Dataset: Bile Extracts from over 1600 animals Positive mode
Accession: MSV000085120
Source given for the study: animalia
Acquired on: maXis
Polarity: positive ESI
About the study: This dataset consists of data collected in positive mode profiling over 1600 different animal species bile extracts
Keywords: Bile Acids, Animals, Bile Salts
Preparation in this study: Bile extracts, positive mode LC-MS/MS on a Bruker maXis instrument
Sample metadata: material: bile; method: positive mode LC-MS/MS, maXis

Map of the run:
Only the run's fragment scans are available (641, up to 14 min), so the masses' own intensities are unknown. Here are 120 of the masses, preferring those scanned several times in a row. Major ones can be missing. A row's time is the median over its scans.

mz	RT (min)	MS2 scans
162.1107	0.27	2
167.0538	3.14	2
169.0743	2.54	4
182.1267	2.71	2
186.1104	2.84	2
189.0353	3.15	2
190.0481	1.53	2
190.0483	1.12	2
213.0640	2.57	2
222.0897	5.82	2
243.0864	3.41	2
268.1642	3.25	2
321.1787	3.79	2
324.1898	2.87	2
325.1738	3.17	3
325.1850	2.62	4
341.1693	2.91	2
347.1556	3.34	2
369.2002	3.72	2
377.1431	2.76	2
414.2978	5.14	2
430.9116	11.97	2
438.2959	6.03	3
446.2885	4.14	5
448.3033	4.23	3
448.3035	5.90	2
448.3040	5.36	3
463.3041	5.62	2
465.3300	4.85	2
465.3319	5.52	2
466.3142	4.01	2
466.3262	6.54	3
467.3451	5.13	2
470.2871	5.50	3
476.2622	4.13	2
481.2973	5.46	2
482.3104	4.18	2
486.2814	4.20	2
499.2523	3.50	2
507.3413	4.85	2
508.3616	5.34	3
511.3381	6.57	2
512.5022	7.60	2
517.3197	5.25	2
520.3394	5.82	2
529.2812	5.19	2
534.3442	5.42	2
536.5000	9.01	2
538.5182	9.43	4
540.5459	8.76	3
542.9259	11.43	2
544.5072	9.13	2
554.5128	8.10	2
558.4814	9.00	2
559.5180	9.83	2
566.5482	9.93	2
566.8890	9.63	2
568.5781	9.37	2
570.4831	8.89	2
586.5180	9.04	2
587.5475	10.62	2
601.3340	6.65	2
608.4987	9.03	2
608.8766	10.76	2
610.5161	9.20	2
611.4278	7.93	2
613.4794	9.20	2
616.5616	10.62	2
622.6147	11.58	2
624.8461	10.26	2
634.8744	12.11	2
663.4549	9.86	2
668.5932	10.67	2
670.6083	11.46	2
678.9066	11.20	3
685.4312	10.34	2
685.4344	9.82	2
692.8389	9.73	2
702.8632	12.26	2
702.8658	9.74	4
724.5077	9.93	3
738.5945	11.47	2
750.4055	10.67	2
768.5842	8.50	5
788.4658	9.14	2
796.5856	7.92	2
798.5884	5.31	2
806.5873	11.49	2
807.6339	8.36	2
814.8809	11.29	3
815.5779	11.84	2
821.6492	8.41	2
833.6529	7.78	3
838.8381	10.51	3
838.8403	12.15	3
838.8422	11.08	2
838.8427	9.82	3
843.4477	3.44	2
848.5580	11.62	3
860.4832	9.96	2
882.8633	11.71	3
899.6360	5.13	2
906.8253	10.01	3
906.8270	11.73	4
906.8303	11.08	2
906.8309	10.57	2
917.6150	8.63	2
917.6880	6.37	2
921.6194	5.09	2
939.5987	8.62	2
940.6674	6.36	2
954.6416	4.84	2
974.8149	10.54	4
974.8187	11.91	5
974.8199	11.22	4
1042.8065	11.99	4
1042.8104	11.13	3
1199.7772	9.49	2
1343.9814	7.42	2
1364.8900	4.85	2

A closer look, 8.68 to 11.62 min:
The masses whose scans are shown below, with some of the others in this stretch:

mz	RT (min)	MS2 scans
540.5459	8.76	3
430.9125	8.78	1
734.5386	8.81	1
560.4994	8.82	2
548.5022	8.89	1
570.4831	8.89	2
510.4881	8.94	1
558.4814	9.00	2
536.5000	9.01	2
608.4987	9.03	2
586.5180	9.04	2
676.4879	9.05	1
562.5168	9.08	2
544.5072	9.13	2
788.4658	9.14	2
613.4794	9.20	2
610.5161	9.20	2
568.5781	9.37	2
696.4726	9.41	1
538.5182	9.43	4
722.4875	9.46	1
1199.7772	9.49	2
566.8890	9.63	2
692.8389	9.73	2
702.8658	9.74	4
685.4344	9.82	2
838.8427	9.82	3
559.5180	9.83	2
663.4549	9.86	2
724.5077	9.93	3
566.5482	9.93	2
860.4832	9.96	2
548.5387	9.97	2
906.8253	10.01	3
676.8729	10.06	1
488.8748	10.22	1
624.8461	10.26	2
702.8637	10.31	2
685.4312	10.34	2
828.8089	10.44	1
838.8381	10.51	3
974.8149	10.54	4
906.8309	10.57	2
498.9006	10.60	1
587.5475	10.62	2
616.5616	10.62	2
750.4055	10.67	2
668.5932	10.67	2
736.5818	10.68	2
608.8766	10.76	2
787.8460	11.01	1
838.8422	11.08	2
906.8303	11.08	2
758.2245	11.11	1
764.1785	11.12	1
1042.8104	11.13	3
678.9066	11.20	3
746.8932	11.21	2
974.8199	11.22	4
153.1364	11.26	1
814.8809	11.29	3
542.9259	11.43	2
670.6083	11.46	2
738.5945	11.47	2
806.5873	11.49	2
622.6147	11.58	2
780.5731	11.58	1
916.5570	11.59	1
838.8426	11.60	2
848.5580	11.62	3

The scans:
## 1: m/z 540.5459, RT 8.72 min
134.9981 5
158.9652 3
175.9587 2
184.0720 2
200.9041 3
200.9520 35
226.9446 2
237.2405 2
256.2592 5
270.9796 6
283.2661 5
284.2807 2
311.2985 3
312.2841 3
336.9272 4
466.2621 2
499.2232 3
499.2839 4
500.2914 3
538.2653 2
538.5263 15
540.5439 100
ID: Likely inorganic or metal-containing ion. This scan alone may not settle the call.

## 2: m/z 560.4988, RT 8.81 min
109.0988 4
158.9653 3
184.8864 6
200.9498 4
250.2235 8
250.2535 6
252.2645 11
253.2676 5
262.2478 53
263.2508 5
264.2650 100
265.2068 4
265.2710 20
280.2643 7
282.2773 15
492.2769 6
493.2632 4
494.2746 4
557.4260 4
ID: Probably Cer 34:1;O2, C34H67NO3, as [M+Na]+. This ion alone may not settle the call.
Peak assignments: 252.2645 C17H34N+ | 262.2478 C16H33NNa+ | 282.2773 C18H36NO+

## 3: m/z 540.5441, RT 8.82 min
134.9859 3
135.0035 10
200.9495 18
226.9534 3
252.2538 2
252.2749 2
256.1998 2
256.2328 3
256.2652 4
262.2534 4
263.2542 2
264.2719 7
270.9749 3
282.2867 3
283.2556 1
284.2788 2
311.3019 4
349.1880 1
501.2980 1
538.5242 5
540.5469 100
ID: Likely inorganic or metal-containing ion. This scan alone may not settle the call.

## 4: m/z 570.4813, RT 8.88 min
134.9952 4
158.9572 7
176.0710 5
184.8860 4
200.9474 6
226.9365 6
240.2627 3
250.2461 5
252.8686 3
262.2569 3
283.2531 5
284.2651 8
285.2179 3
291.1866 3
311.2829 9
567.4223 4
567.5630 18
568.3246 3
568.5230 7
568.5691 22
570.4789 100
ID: Ion formula probably C35H65NNaO3+. This ion alone may not settle the call.

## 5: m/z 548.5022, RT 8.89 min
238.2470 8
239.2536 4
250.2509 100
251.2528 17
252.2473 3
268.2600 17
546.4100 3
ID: A weak lead: Cer 35:3;O2, C35H65NO3, [M+H]+.
Peak assignments: 250.2509 C17H32N+ | 268.2600 C17H34NO+

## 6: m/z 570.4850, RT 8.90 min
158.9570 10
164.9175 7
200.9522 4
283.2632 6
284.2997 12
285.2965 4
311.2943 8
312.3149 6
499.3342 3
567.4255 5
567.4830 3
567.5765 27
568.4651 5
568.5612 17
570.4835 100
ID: Comes out with scan 5, and together they fit one molecule, C35H65NO3, as [M+H]+ there and [M+Na]+ here. That would make the ion C35H65NNaO3+.

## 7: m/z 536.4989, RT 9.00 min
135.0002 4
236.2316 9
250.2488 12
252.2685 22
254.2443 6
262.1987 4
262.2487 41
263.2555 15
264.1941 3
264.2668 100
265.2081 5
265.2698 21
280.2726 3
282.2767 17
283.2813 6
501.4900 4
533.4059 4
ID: ceramide; Cer 34:2;O2; C34H65NO3; [M+H]+.
Peak assignments: 250.2488 C17H32N+ | 252.2685 C17H34N+ | 254.2443 C16H32NO+ | 262.2487 C18H32N+ | 264.2668 C18H34N+ | 282.2767 C18H36NO+

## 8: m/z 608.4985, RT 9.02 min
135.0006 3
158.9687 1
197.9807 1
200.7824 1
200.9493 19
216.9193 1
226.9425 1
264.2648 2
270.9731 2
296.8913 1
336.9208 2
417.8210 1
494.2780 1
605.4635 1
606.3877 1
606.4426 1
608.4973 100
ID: The ion is C38H67NNaO3+. This ion alone may not settle the call.

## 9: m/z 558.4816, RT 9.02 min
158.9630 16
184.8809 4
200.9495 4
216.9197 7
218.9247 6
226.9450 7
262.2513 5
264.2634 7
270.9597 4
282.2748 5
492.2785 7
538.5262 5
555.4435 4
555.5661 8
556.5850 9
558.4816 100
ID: Appears at about the same time as scan 7, and together they fit one molecule, C34H65NO3, as [M+H]+ there and [M+Na]+ here. From this scan alone: Ion formula probably C36H64NO3+. This scan alone may not settle the call.

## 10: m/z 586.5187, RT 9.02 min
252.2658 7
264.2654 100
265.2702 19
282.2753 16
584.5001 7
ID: Likely formula C38H67NO3 ([M+H]+, ion C38H68NO3+). Class: Sphingolipids.
Peak assignments: 252.2658 C17H34N+ | 264.2654 C18H34N+ | 282.2753 C18H36NO+

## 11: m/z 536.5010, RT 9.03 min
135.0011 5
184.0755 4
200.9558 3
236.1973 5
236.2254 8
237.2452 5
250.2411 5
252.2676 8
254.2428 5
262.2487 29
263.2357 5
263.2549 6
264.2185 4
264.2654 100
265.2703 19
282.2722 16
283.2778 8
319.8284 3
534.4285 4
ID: Likely formula C34H65NO3 ([M+H]+, ion C34H66NO3+). Class: Sphingolipids. This scan alone may not settle the call.
Peak assignments: 236.1973 C15H26NO+ | 252.2676 C17H34N+ | 262.2487 C18H32N+ | 263.2357 C18H31O+ | 264.2654 C18H34N+

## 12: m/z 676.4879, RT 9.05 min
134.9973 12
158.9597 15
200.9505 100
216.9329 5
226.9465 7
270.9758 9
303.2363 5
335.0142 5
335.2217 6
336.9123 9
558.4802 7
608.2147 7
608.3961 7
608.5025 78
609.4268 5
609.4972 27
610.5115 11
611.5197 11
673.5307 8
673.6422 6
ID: Ion formula probably C36H71NO8P+. This ion alone may not settle the call.

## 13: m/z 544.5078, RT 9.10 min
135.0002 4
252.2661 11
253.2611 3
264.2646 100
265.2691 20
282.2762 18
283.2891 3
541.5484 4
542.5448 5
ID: Fragments are those of a ceramide. Mass fits Cer 18:1;O2/18:2, C36H67NO3, as [M+H-H2O]+.
Peak assignments: 252.2661 C17H34N+ | 264.2646 C18H34N+ | 282.2762 C18H36NO+

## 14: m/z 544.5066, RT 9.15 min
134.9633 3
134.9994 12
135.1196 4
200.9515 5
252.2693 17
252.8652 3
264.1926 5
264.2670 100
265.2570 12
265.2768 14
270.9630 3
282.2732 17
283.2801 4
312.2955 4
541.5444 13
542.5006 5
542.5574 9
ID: Cer 18:1;O2/18:2, C36H67NO3, [M+H-H2O]+; ceramide by its class-specific fragments. Double-bond positions are not determined.
Peak assignments: 264.1926 C16H26NO2+ | 264.2670 C18H34N+

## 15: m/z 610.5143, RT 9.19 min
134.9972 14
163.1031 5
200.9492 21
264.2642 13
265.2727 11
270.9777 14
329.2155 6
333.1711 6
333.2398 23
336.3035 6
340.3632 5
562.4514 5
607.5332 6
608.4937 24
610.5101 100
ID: Ion formula probably C38H69NNaO3+. This ion alone may not settle the call.

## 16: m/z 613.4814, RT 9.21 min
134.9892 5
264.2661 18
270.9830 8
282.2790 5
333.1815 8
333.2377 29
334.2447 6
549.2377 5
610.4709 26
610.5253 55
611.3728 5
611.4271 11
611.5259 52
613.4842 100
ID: Ion formula probably C39H65O5+. This scan alone may not settle the call. Some main peaks are unassigned, so the spectrum may be mixed.

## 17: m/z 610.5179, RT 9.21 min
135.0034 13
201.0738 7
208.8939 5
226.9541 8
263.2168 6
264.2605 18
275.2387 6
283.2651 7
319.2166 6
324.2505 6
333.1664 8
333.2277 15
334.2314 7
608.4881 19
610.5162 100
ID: Ion formula probably C38H69NNaO3+. This ion alone may not settle the call.

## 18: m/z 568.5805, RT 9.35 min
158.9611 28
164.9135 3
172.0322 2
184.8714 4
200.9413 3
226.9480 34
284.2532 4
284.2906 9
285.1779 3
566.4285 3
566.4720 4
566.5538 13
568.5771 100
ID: Likely inorganic or metal-containing ion.

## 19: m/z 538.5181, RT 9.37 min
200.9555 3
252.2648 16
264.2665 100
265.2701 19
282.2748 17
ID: Level 3: Cer 18:1;O2/16:0 | C34H67NO3 | [M+H]+.
Peak assignments: 252.2648 C17H34N+ | 264.2665 C18H34N+ | 282.2748 C18H36NO+

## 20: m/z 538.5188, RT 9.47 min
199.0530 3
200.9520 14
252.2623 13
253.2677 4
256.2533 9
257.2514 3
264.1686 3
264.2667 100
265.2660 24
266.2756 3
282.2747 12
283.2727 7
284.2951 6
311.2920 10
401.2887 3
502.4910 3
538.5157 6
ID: Level 3: Cer 18:1;O2/16:0 | C34H67NO3 | [M+H]+.
Peak assignments: 264.2667 C18H34N+ | 282.2747 C18H36NO+ | 284.2951 C18H38NO+ | 311.2920 C20H39O2+ | 538.5157 C34H68NO3+ precursor

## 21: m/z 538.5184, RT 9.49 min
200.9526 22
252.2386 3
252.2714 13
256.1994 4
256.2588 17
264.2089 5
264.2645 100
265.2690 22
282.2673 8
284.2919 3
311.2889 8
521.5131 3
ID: Likely formula C34H67NO3 ([M+H]+, ion C34H68NO3+). Class: Sphingolipids.
Peak assignments: 264.2645 C18H34N+ | 311.2889 C20H39O2+

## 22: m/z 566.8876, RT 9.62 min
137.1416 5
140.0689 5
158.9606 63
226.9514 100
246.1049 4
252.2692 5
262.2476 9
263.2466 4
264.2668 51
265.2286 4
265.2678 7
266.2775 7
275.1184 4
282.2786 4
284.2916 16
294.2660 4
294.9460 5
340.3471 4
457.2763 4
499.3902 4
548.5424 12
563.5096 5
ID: Likely salt cluster ion. This scan alone may not settle the call.

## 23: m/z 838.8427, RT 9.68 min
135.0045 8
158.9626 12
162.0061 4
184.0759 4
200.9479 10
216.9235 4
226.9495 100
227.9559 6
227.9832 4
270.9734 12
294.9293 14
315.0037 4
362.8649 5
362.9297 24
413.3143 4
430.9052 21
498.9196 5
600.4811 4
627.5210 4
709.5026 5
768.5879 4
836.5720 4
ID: Likely salt cluster ion.

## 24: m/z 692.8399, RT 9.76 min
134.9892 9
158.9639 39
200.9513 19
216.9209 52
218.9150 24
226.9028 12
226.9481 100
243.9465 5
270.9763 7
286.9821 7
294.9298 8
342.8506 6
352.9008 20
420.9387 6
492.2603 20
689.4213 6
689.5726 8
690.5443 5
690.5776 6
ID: Likely inorganic or metal-containing ion.

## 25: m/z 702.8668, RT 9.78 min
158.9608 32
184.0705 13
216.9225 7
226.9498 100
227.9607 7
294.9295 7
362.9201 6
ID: Likely salt cluster ion.

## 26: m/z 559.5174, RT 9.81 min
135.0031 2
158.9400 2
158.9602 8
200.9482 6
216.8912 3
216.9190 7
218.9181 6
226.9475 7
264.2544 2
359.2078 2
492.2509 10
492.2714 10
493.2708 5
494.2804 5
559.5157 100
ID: Likely inorganic or metal-containing ion. This scan alone may not settle the call.

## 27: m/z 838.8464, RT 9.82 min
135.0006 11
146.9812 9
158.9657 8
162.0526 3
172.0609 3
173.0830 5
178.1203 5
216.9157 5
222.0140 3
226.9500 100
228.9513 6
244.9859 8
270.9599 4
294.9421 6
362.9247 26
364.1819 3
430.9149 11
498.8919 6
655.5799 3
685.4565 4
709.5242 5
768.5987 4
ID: Reads as salt cluster ion (C12H8O20F6Na11+).

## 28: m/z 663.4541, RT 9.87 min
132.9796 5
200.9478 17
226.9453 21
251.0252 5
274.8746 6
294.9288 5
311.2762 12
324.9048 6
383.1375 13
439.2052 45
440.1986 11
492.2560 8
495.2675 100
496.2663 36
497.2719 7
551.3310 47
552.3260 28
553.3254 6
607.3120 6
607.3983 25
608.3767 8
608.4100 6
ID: Ion formula probably C42H64O4P+. This scan alone may not settle the call.

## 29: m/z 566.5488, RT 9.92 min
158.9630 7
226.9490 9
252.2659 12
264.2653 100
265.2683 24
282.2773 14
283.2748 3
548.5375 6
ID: The fragments point to ceramide: Cer 18:1;O2/18:0, C36H71NO3, [M+H]+.
Peak assignments: 252.2659 C17H34N+ | 264.2653 C18H34N+ | 282.2773 C18H36NO+ | 548.5375 C36H70NO2+ (H2O lost)

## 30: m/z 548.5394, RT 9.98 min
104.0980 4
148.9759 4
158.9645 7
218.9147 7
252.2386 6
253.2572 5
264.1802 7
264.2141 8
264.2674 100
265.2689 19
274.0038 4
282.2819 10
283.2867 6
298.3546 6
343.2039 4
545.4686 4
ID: Appears at about the same time as scan 29, and the two masses fit one molecule, C36H71NO3, as [M+H]+ there and [M+H-H2O]+ here. Fragments are those of a ceramide. Mass fits Cer 18:1;O2/18:0, C36H71NO3, as [M+H-H2O]+.
Peak assignments: 264.2674 C18H34N+

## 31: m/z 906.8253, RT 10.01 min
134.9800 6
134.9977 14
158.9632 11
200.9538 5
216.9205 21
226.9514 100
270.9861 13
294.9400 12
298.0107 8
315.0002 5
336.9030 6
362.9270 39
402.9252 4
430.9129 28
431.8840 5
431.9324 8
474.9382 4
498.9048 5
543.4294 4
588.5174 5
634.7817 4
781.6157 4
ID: Likely salt cluster ion. This scan alone may not settle the call.

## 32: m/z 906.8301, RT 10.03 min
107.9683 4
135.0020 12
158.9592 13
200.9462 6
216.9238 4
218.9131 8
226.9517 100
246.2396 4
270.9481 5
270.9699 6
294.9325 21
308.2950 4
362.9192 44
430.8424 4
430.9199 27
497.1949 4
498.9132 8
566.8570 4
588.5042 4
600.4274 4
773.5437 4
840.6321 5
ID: Likely salt cluster ion. This scan alone may not settle the call.

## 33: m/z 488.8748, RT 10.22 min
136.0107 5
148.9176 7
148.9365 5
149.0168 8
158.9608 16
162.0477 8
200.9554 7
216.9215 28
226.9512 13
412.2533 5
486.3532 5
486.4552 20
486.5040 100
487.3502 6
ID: Likely inorganic or metal-containing ion. This scan alone may not settle the call.

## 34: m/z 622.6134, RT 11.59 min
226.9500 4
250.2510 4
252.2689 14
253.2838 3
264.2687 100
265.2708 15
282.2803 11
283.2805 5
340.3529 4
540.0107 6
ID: The fragments point to ceramide: Cer 18:1;O2/22:0, C40H79NO3, [M+H]+.
Peak assignments: 250.2510 C17H32N+ | 252.2689 C17H34N+ | 264.2687 C18H34N+ | 340.3529 C22H46NO+

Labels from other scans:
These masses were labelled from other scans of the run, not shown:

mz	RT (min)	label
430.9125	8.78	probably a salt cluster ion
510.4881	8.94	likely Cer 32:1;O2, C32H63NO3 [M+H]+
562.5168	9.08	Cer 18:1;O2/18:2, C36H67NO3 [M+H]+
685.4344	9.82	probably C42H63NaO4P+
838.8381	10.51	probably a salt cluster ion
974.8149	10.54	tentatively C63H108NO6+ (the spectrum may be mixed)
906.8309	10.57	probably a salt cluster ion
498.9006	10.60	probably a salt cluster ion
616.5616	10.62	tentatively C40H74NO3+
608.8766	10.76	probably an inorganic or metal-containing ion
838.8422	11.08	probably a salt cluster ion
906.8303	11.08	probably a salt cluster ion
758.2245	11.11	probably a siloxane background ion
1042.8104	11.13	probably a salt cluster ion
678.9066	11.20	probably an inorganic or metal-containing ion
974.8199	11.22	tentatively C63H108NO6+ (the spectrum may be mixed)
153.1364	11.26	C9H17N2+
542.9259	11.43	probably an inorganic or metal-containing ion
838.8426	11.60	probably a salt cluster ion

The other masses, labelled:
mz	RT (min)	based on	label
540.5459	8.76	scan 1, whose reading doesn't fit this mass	not assigned
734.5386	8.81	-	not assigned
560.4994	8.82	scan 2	likely Cer 34:1;O2, C34H67NO3 [M+Na]+
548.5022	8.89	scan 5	tentatively Cer 35:3;O2, C35H65NO3 [M+H]+
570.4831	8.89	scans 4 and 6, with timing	probably [M+Na]+ of the molecule that gives 548.5022 (tentatively Cer 35:3;O2)
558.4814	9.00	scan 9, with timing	tentatively C36H64NO3+, though it may just be [M+Na]+ of the molecule that gives 536.5000 (Cer 34:2;O2)
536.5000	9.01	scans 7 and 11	Cer 34:2;O2, C34H65NO3 [M+H]+
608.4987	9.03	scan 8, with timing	probably [M+Na]+ of the molecule that gives 586.5180 (C38H67NO3)
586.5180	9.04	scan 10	probably C38H67NO3 [M+H]+
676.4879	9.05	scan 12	tentatively C36H71NO8P+
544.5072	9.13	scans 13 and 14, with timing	probably [M+H-H2O]+ of the molecule that gives 562.5168 (Cer 18:1;O2/18:2)
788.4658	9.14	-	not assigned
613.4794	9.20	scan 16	tentatively C39H65O5+ (the spectrum may be mixed)
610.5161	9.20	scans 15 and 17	tentatively C38H69NNaO3+
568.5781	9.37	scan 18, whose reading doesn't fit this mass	not assigned
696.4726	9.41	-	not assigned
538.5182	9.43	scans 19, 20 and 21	Cer 18:1;O2/16:0, C34H67NO3 [M+H]+
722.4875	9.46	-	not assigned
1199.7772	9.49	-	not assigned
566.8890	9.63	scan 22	probably a salt cluster ion
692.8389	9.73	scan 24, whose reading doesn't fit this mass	not assigned
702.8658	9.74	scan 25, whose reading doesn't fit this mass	not assigned
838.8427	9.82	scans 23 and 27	probably a salt cluster ion
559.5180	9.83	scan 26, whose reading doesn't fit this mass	not assigned
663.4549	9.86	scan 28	tentatively C42H64O4P+
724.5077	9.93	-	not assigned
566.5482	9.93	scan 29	Cer 18:1;O2/18:0, C36H71NO3 [M+H]+
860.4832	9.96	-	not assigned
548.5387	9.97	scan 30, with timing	probably [M+H-H2O]+ of the molecule that gives 566.5482 (Cer 18:1;O2/18:0)
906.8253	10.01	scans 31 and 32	probably a salt cluster ion
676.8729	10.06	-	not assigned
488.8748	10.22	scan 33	probably an inorganic or metal-containing ion
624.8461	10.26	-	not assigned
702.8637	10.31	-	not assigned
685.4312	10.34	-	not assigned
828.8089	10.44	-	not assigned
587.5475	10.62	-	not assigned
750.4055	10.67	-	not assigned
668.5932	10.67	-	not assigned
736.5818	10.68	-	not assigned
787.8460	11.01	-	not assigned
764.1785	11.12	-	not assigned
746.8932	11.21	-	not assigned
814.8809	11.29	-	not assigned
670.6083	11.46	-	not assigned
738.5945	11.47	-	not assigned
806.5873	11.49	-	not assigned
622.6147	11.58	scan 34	Cer 18:1;O2/22:0, C40H79NO3 [M+H]+
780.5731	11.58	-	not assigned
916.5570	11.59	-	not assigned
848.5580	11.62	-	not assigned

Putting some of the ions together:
- At 8.89 min, 2 masses probably come from one molecule, tentatively Cer 35:3;O2 (C35H65NO3): 548.5022 [M+H]+ and 570.4831 [M+Na]+.
- At 9.04 min, 2 masses probably come from one molecule, C38H67NO3: 586.5180 [M+H]+ and 608.4987 [M+Na]+.
- At 9.08 min, 2 masses probably come from one molecule, Cer 18:1;O2/18:2 (C36H67NO3): 562.5168 [M+H]+ and 544.5072 [M+H-H2O]+.
- At 9.93 min, 2 masses probably come from one molecule, Cer 18:1;O2/18:0 (C36H71NO3): 566.5482 [M+H]+ and 548.5387 [M+H-H2O]+.